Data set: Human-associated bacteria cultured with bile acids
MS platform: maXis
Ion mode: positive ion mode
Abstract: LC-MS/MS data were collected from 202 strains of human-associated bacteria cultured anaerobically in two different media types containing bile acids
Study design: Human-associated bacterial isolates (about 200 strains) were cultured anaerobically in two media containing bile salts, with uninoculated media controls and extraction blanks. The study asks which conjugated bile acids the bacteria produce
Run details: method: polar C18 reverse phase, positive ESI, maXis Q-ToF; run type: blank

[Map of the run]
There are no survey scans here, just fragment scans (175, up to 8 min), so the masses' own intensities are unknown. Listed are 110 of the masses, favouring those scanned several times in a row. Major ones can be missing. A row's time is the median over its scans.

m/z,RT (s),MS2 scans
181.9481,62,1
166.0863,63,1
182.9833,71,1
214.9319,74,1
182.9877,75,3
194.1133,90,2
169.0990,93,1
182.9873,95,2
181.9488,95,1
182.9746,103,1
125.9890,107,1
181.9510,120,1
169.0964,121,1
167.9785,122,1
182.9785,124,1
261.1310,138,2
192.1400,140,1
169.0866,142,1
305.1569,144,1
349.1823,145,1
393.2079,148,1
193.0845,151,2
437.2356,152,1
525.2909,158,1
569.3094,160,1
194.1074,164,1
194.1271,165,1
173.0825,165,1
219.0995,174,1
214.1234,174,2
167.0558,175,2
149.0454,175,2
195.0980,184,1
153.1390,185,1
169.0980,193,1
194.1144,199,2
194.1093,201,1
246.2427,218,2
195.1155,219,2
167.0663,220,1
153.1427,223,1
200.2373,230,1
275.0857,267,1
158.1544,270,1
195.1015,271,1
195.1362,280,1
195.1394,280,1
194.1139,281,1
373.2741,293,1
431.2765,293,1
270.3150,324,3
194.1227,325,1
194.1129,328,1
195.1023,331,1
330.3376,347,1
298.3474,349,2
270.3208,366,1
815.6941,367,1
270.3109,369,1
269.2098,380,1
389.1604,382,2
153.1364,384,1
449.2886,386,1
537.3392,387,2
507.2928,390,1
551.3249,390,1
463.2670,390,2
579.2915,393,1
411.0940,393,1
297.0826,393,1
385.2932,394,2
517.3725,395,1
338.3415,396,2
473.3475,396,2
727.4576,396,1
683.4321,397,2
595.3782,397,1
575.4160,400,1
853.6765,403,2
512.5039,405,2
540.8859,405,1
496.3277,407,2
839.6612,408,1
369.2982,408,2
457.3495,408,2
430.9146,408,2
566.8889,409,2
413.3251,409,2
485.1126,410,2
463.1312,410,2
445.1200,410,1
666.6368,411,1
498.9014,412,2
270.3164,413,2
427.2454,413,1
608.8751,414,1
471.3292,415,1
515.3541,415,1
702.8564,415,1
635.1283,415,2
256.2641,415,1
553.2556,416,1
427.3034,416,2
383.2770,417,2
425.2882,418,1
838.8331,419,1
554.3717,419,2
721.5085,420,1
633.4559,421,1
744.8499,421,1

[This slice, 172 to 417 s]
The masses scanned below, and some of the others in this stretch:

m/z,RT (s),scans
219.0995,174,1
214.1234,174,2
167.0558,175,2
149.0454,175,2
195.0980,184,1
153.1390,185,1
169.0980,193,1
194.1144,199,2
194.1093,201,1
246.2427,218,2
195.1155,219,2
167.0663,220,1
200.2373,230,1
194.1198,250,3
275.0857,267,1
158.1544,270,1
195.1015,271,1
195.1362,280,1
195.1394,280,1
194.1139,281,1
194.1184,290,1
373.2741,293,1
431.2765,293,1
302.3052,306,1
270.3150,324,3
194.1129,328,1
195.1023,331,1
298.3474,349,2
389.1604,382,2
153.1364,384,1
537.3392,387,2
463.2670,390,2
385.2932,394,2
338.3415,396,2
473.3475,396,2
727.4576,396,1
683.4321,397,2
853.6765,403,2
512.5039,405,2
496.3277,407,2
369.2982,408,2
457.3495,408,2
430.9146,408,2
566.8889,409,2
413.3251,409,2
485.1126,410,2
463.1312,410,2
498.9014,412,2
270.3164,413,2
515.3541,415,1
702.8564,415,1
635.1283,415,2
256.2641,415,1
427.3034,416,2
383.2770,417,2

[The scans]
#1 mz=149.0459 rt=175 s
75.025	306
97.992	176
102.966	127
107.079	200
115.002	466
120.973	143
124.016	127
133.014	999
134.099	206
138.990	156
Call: Tentative composition C6H13S2+. A better scan would help confirm this. Some main peaks are unassigned, so the spectrum may be mixed.

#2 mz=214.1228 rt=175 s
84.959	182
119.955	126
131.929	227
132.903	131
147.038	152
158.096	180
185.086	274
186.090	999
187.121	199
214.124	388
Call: C14H16NO+; most likely C14H15NO as [M+H]+. No structure assigned.

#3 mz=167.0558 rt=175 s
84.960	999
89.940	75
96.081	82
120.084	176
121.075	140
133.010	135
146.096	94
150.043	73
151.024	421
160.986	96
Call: Tentative composition C5H11O6+. A better scan would help confirm this. Some main peaks are unassigned, so the spectrum may be mixed.

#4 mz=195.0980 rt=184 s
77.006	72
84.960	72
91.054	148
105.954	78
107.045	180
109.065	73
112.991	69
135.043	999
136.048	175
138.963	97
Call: No annotation.

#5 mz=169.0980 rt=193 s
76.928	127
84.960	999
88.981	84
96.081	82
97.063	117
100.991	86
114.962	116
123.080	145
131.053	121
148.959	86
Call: Tentative composition C8H13N2O2+. A better scan would help confirm this. Some main peaks are unassigned, so the spectrum may be mixed.

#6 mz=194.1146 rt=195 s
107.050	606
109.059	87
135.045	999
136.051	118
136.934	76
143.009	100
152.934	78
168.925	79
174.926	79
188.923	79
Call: Not annotated.

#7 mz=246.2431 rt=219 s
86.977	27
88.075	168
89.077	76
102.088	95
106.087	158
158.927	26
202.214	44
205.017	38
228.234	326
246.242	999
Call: The ion is C14H32NO2+. A better scan would help confirm this. (p = 0.96).
Peaks:
228.234 C14H30NO+ (H2O lost)
246.242 C14H32NO2+ precursor

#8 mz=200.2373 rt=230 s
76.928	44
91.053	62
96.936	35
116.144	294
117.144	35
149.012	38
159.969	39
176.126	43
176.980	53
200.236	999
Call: Tentative composition C13H30N+.

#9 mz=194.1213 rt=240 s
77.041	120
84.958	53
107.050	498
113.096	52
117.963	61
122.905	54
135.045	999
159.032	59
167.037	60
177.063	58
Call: Not annotated.

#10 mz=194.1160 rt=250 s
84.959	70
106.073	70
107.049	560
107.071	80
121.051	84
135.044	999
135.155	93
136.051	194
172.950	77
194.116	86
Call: By mass alone: 107.049 C7H7O+.

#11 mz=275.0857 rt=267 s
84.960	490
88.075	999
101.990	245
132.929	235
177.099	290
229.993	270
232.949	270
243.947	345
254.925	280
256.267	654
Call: By mass alone: 88.075 C4H10NO+.

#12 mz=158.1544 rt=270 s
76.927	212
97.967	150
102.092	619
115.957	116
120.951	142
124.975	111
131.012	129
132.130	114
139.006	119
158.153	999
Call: Tentative composition C9H20NO+.

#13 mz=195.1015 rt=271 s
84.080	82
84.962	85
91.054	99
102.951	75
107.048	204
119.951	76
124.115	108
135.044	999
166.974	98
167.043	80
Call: The ion is C11H15O3+. (p = 0.97).
Peaks:
91.054 C7H7+
107.048 C7H7O+ (C4H8O2 lost)
135.044 C8H7O2+ (C3H8O lost)
Chance of each structure for C11H14O3 [M+H]+:
4-(3-hydroxybutyl)benzoic acid, CC(O)CCc1ccc(C(=O)O)cc1 11%
4-(2-methoxypropyl)benzoic acid, COC(C)Cc1ccc(C(=O)O)cc1 3%
other 86%

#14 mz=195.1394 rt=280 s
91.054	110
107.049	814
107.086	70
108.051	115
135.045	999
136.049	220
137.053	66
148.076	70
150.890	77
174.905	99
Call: By mass alone: 107.086 C8H11+, 91.054 C7H7+.

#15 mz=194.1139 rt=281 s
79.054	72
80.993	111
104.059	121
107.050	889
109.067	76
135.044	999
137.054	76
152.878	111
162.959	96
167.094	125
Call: No annotation.

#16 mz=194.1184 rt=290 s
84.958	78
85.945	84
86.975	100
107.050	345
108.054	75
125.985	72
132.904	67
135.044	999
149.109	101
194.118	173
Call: The ion is C11H16NO2+. A better scan would help confirm this. (p = 0.97).
Peaks:
107.050 C7H7O+ (C4H9NO lost)
135.044 C8H7O2+ (C3H9N lost)
194.118 C11H16NO2+ precursor

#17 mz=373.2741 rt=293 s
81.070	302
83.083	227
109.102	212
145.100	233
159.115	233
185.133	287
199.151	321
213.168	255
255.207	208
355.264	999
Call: The ion is C24H37O3+.

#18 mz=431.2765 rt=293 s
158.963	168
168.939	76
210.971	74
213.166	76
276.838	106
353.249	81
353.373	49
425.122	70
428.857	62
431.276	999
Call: The ion is C24H40NaO5+. A better scan would help confirm this.

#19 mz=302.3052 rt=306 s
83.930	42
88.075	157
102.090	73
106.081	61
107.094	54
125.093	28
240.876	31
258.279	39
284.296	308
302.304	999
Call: Tentative composition C18H40NO2+. (p = 0.85).
Peaks:
88.075 C4H10NO+
258.279 C16H36NO+ (C2H4O lost)
284.296 C18H38NO+ (H2O lost)
302.304 C18H40NO2+ precursor

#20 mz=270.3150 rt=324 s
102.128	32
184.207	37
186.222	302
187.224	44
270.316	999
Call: The ion is C18H40N+. (p = 1.00).
Peaks:
102.128 C6H16N+
184.207 C12H26N+ (C6H14 lost)
186.222 C12H28N+ (C6H12 lost)
270.316 C18H40N+ precursor

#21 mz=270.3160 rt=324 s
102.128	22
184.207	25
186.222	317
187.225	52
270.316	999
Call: The ion is C18H40N+. (p = 1.00).
Peaks:
102.128 C6H16N+
186.222 C12H28N+ (C6H12 lost)
270.316 C18H40N+ precursor

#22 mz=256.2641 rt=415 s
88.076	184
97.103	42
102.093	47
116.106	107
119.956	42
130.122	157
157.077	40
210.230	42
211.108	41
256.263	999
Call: C16H34NO+; most likely C16H33NO as [M+H]+. No structure assigned. (p = 0.92).
Peaks:
88.076 C4H10NO+
116.106 C6H14NO+
130.122 C7H16NO+
256.263 C16H34NO+ precursor

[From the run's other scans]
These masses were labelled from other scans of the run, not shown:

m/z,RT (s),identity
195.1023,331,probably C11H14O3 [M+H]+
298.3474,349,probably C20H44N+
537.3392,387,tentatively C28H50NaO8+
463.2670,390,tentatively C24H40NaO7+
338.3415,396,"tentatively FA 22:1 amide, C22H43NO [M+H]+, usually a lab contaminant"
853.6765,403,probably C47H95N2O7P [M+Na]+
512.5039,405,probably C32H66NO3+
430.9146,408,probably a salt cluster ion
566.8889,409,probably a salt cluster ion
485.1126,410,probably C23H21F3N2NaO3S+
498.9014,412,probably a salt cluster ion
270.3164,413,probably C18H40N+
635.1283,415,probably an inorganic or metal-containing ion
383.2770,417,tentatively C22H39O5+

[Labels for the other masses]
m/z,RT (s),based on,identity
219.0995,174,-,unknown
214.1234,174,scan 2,probably C14H15NO [M+H]+
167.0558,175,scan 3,tentatively C5H11O6+ (the spectrum may be mixed)
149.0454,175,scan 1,tentatively C6H13S2+ (the spectrum may be mixed)
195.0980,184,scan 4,unknown
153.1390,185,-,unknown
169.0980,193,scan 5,tentatively C8H13N2O2+ (the spectrum may be mixed)
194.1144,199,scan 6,unknown
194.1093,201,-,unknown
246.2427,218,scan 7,probably C14H32NO2+
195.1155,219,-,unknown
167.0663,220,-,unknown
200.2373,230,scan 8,tentatively C13H30N+
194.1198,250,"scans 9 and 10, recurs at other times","unknown (perhaps background, or a peak's tail)"
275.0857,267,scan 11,unknown
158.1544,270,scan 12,tentatively C9H20NO+
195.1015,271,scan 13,C11H15O3+
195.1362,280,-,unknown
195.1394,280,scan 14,unknown
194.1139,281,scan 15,unknown
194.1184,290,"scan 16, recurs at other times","probably C11H16NO2+ (perhaps background, or a peak's tail)"
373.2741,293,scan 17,probably C24H37O3+
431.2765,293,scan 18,probably C24H40NaO5+
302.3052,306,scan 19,tentatively C18H40NO2+
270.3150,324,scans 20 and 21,C18H40N+
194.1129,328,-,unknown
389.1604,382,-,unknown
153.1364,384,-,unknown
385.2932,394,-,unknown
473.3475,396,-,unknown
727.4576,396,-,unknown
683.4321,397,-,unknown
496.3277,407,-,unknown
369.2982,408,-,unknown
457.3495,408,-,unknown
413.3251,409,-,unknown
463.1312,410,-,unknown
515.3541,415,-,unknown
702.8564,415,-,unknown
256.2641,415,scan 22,probably C16H33NO [M+H]+
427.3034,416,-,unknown